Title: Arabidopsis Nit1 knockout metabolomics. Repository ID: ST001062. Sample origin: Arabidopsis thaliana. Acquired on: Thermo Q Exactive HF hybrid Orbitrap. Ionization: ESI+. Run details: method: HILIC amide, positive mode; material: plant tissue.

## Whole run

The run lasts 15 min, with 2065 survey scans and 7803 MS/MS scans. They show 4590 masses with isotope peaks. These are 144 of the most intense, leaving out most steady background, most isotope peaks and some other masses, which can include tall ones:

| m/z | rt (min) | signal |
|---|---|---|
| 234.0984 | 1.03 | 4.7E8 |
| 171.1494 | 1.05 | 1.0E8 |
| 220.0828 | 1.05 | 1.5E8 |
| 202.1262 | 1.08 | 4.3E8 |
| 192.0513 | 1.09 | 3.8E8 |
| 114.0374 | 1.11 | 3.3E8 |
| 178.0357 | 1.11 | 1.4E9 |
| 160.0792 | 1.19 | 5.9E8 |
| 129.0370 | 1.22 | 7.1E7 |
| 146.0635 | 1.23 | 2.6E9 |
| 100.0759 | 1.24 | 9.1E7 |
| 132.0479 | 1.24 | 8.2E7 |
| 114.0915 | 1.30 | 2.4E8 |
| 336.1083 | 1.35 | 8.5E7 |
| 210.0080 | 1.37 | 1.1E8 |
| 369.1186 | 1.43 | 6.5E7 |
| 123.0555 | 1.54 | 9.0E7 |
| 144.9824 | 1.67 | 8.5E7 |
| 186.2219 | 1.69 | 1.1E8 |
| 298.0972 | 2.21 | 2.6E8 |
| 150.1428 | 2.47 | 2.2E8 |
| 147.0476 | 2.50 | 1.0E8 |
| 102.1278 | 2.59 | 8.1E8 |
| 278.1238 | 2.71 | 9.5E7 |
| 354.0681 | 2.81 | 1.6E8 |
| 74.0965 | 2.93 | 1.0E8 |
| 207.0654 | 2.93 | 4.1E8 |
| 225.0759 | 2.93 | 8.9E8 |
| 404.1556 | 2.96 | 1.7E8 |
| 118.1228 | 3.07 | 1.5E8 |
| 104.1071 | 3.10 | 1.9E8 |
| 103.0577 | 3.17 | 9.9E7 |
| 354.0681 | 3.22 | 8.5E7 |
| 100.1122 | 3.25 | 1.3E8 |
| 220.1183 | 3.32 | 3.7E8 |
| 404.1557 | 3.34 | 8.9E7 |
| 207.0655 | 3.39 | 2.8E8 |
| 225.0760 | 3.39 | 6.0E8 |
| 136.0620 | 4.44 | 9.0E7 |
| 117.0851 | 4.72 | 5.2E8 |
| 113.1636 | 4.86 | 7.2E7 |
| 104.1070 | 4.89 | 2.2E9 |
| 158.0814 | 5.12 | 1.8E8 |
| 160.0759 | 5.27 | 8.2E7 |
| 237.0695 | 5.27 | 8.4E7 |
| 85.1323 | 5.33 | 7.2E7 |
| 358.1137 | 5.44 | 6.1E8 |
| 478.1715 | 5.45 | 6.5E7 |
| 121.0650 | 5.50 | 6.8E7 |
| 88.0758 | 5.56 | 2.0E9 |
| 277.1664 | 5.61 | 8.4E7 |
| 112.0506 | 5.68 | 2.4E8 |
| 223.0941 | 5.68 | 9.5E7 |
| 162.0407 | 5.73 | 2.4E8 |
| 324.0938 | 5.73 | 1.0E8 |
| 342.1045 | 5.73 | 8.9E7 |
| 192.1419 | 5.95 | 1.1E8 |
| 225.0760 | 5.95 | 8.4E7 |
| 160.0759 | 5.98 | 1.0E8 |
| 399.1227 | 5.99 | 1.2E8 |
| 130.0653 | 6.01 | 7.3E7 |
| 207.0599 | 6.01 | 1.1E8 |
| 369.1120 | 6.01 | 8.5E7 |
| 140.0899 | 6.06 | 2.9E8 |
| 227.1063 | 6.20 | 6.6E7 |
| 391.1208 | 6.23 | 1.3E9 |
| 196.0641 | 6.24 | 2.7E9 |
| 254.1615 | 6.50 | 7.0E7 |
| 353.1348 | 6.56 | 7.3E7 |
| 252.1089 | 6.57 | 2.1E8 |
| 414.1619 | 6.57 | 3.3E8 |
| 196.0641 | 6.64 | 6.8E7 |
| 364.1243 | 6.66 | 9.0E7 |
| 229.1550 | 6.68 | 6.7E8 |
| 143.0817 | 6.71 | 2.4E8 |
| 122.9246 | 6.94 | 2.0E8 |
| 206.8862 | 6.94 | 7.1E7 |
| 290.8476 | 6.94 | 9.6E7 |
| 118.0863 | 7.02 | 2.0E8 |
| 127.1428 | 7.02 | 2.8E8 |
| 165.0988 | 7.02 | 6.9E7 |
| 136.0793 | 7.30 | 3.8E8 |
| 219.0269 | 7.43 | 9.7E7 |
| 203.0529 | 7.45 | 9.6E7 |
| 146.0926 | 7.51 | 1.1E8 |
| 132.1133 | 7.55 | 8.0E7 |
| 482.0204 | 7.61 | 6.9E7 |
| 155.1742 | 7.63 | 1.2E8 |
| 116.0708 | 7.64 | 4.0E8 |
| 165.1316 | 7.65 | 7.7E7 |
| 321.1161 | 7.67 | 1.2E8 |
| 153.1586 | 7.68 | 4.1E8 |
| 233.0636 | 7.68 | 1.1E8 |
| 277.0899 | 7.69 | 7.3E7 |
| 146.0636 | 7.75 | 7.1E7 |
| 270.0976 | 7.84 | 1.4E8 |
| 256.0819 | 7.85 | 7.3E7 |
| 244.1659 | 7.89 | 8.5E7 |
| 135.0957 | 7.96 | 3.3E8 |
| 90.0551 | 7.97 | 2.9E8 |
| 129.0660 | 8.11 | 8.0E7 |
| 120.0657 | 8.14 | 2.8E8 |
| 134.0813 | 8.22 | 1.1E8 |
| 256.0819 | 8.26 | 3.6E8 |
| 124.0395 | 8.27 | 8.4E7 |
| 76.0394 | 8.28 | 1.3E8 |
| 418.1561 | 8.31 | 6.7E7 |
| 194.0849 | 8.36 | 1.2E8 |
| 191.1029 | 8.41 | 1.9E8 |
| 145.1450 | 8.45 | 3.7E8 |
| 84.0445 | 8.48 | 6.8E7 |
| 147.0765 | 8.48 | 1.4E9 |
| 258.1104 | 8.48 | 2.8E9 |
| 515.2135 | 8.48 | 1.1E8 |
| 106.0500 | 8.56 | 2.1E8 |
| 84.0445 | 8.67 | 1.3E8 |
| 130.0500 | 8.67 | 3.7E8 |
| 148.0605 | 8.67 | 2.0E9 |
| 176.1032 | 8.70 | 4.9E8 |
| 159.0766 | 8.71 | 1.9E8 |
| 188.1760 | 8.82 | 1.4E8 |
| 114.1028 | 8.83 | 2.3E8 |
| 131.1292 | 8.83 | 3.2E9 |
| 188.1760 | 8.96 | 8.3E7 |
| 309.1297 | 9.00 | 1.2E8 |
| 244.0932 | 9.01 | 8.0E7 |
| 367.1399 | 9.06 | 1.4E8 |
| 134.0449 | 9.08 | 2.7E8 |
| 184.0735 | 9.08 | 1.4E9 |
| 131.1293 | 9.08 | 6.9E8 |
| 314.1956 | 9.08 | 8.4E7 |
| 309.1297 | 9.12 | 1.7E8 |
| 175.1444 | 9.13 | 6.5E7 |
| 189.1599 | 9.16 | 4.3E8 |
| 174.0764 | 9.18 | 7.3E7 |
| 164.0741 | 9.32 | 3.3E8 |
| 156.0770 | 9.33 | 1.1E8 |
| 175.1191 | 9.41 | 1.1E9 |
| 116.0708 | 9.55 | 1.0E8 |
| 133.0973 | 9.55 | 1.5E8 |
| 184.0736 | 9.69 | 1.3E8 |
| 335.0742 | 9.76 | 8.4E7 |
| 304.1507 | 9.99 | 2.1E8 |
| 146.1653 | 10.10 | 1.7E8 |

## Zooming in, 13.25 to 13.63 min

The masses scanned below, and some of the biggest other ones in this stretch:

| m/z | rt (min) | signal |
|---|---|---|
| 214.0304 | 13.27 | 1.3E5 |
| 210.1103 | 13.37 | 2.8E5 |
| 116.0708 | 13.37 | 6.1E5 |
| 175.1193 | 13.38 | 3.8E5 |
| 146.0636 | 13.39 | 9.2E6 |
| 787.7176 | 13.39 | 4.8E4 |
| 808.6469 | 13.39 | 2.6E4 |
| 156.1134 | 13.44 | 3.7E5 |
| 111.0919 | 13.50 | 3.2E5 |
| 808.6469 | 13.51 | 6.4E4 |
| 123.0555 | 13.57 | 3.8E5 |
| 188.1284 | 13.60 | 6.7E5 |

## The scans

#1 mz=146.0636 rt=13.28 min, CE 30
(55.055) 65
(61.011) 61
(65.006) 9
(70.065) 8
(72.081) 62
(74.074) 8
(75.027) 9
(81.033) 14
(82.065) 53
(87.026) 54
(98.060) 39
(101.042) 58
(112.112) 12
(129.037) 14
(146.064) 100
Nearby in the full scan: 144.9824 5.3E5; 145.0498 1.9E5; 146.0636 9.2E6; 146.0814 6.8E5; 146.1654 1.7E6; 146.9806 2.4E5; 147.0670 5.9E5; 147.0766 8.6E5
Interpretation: Composition C6H12NOS+; not identified further. Likely class: Sulfoxides.
Annotated peaks:
- m/z 55.055 C4H7+ (C2H5NOS lost)
- m/z 61.011 C2H5S+ (C4H7NO lost)
- m/z 65.006 CH5OS+ (C5H7N lost)
- m/z 70.065 C4H8N+ (C2H4OS lost)
- m/z 72.081 C4H10N+ (C2H2OS lost)
- m/z 75.027 C3H7S+ (C3H5NO lost)
- m/z 81.033 C5H5O+
- m/z 82.065 C5H8N+ (CH4OS lost)
- m/z 87.026 C4H7S+ (C2H5NO lost)
- m/z 98.060 C5H8NO+ (CH4S lost)
- m/z 101.042 C5H9S+ (CH3NO lost)
- m/z 129.037 C6H9OS+ (NH3 lost)
- m/z 146.064 C6H12NOS+ (precursor)

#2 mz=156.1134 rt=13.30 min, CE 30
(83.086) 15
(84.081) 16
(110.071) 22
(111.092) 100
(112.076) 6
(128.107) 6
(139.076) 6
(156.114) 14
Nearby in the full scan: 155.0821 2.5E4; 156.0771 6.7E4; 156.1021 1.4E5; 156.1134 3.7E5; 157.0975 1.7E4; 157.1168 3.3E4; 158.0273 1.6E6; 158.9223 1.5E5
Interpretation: Composition C7H14N3O+; not identified further. Likely class: Carboxylic acids and derivatives.
Annotated peaks:
- m/z 83.086 C6H11+ (CH3N3O lost)
- m/z 84.081 C5H10N+ (C2H4N2O lost)
- m/z 110.071 C5H8N3+ (C2H6O lost)
- m/z 111.092 C6H11N2+ (CH3NO lost)
- m/z 156.114 C7H14N3O+ (precursor)

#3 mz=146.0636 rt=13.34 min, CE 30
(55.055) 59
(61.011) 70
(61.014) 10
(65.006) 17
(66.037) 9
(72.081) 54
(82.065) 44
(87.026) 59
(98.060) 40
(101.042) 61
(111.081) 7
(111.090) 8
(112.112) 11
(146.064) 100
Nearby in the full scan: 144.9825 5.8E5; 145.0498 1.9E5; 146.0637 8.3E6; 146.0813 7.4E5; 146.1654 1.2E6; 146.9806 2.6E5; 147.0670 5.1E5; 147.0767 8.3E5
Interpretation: Composition C6H12NOS+; not identified further.
Annotated peaks:
- m/z 55.055 C4H7+ (C2H5NOS lost)
- m/z 61.011 C2H5S+ (C4H7NO lost)
- m/z 65.006 CH5OS+ (C5H7N lost)
- m/z 72.081 C4H10N+ (C2H2OS lost)
- m/z 82.065 C5H8N+ (CH4OS lost)
- m/z 87.026 C4H7S+ (C2H5NO lost)
- m/z 98.060 C5H8NO+ (CH4S lost)
- m/z 101.042 C5H9S+ (CH3NO lost)
- m/z 146.064 C6H12NOS+ (precursor)

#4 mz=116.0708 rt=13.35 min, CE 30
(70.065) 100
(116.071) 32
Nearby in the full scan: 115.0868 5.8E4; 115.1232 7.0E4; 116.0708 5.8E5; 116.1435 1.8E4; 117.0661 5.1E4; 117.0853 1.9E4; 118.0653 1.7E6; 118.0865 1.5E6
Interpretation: Composition C5H10NO2+; not identified further. Likely class: Carboxylic acids and derivatives. Possibly formed in the source.
Annotated peaks:
- m/z 70.065 C4H8N+ (CH2O2 lost)
- m/z 116.071 C5H10NO2+ (precursor)

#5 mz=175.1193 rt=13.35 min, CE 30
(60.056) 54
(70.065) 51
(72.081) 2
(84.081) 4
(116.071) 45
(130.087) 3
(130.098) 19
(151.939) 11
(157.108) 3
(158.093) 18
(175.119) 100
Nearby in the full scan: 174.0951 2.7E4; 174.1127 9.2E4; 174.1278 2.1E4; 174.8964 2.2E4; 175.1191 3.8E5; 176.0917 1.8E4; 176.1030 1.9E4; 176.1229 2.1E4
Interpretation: [M+H]+ of Arginine (C6H14N4O2); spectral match. NC(N)=NCCCC(N)C(=O)O. Compound class: Organic acids and derivatives / Carboxylic acids and derivatives.
Annotated peaks:
- m/z 70.065 C4H8N+
- m/z 72.081 C4H10N+
- m/z 116.071 C5H10NO2+ (*CCCC(N)C(=O)O)
- m/z 130.098 C5H12N3O+ (CH3NO lost)
- m/z 157.108 C6H13N4O+ (H2O lost)
- m/z 158.093 C6H12N3O2+ (NH3 lost)
- m/z 175.119 C6H15N4O2+ (precursor)

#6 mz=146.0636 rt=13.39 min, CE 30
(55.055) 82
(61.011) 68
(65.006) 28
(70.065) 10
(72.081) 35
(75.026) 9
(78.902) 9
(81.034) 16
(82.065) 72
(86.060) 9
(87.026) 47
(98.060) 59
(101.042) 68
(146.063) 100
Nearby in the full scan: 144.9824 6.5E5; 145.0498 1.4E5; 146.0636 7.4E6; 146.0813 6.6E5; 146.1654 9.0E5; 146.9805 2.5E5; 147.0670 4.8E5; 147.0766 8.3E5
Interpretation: Composition C6H12NOS+; not identified further. Likely class: Sulfoxides.
Annotated peaks:
- m/z 55.055 C4H7+ (C2H5NOS lost)
- m/z 61.011 C2H5S+ (C4H7NO lost)
- m/z 65.006 CH5OS+ (C5H7N lost)
- m/z 70.065 C4H8N+ (C2H4OS lost)
- m/z 72.081 C4H10N+ (C2H2OS lost)
- m/z 75.026 C3H7S+ (C3H5NO lost)
- m/z 81.034 C5H5O+
- m/z 82.065 C5H8N+ (CH4OS lost)
- m/z 86.060 C4H8NO+ (C2H4S lost)
- m/z 87.026 C4H7S+ (C2H5NO lost)
- m/z 98.060 C5H8NO+ (CH4S lost)
- m/z 101.042 C5H9S+ (CH3NO lost)
- m/z 146.063 C6H12NOS+ (precursor)

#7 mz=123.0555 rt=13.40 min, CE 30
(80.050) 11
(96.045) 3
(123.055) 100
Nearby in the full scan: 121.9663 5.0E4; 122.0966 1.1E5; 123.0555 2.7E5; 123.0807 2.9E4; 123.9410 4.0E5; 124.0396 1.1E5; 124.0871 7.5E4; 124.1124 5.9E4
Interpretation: Nicotinamide, NC(=O)c1cccnc1; C6H6N2O, [M+H]+. No standard was run. Likely class: Pyridines and derivatives.
Candidates for C6H6N2O [M+H]+, with the chance of each:
- 91% Nicotinamide, NC(=O)c1cccnc1
- 9% not listed
Annotated peaks:
- m/z 80.050 C5H6N+ (HNCO lost)
- m/z 96.045 C5H6NO+ (HCN lost)
- m/z 123.055 C6H7N2O+ (precursor)

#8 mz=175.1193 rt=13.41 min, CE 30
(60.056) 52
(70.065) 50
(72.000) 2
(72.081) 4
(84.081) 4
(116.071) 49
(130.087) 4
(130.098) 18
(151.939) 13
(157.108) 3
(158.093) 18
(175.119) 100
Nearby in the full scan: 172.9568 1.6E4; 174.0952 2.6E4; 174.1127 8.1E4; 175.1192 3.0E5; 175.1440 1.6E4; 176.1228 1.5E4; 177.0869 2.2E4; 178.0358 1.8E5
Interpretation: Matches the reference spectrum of Arginine. Formula C6H14N4O2, ion [M+H]+, structure N(CCCC(N)C(=O)O)=C(N)N. Class: Organic acids and derivatives > Carboxylic acids and derivatives.
Annotated peaks:
- m/z 70.065 C4H8N+
- m/z 72.081 C4H10N+
- m/z 116.071 C5H10NO2+ (*CCCC(N)C(=O)O)
- m/z 130.098 C5H12N3O+ (CH3NO lost)
- m/z 157.108 C6H13N4O+ (H2O lost)
- m/z 158.093 C6H12N3O2+ (NH3 lost)
- m/z 175.119 C6H15N4O2+ (precursor)

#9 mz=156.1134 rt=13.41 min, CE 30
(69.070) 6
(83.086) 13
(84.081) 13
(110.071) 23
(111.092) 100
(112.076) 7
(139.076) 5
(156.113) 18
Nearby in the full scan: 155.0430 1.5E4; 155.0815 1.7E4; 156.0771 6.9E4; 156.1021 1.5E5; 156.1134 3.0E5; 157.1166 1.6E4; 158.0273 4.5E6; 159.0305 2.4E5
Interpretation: Ion C7H14N3O+, likely [M+H]+ of C7H13N3O; structure open. Likely class: Carboxylic acids and derivatives.
Annotated peaks:
- m/z 69.070 C5H9+ (C2H5N3O lost)
- m/z 83.086 C6H11+ (CH3N3O lost)
- m/z 84.081 C5H10N+ (C2H4N2O lost)
- m/z 110.071 C5H8N3+ (C2H6O lost)
- m/z 111.092 C6H11N2+ (CH3NO lost)
- m/z 156.113 C7H14N3O+ (precursor)

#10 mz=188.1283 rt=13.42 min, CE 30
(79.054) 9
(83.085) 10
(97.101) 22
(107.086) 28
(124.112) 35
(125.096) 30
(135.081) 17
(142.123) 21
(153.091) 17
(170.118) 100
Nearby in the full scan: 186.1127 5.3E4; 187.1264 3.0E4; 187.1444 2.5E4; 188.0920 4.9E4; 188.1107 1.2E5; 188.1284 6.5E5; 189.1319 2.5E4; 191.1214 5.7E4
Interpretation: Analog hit: Azelaic acid | O=C(O)CCCCCCCC(=O)O | [M+H]+ | delta -0.9840 | +HN -O. That gives C9H17NO3 ([M+H]+). The link is tentative.
Annotated peaks:
- m/z 79.054 C6H7+
- m/z 83.085 C6H11+
- m/z 97.101 C7H13+ (C2H5NO3 lost)
- m/z 107.086 C8H11+
- m/z 124.112 C8H14N+ (CH2O2 + H2O lost)
- m/z 125.096 C8H13O+ (CH5NO2 lost)
- m/z 135.081 C9H11O+ (2 H2O + NH3 lost)
- m/z 142.123 C8H16NO+ (CH2O2 lost)
- m/z 153.091 C9H13O2+ (H2O + NH3 lost)
- m/z 170.118 C9H16NO2+ (H2O lost)

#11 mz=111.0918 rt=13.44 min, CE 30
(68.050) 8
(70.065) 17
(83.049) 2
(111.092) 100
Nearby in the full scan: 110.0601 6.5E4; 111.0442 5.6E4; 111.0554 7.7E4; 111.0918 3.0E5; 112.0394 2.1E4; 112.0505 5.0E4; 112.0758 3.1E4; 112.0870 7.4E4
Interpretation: Composition C6H11N2+; not identified further.
Annotated peaks:
- m/z 68.050 C4H6N+ (C2H5N lost)
- m/z 70.065 C4H8N+ (C2H3N lost)
- m/z 111.092 C6H11N2+ (precursor)

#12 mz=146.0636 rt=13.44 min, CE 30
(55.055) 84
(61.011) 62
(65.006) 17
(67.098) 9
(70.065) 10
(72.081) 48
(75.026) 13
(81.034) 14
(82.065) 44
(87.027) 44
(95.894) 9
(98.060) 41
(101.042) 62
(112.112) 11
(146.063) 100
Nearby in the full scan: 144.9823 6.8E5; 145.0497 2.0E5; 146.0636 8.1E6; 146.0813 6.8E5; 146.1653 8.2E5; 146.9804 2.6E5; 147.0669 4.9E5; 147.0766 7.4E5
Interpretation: Composition C6H12NOS+; not identified further. Likely class: Sulfoxides.
Annotated peaks:
- m/z 55.055 C4H7+ (C2H5NOS lost)
- m/z 61.011 C2H5S+ (C4H7NO lost)
- m/z 65.006 CH5OS+ (C5H7N lost)
- m/z 70.065 C4H8N+ (C2H4OS lost)
- m/z 72.081 C4H10N+ (C2H2OS lost)
- m/z 75.026 C3H7S+ (C3H5NO lost)
- m/z 81.034 C5H5O+
- m/z 82.065 C5H8N+ (CH4OS lost)
- m/z 87.027 C4H7S+ (C2H5NO lost)
- m/z 98.060 C5H8NO+ (CH4S lost)
- m/z 101.042 C5H9S+ (CH3NO lost)
- m/z 146.063 C6H12NOS+ (precursor)

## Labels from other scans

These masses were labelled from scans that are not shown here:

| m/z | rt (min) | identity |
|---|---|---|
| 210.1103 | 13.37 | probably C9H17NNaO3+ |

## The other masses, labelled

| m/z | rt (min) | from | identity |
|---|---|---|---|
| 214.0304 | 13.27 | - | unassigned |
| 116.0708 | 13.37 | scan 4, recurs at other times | C5H10NO2+ (perhaps background, or a peak's tail) |
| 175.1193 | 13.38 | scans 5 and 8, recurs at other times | putatively Arginine, C6H14N4O2 [M+H]+ (perhaps background, or a peak's tail) |
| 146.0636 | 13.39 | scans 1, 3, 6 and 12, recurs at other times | C6H12NOS+ (perhaps background, or a peak's tail) |
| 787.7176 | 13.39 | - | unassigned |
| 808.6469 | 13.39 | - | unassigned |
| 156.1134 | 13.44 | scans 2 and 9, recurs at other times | probably C7H13N3O [M+H]+ (perhaps background, or a peak's tail) |
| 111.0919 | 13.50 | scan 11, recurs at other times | C6H11N2+ (perhaps background, or a peak's tail) |
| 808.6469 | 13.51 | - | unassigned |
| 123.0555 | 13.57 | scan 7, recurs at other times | Nicotinamide, C6H6N2O [M+H]+ (perhaps background, or a peak's tail) |
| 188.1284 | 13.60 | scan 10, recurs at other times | probably C9H17NO3 [M+H]+ (perhaps background, or a peak's tail) |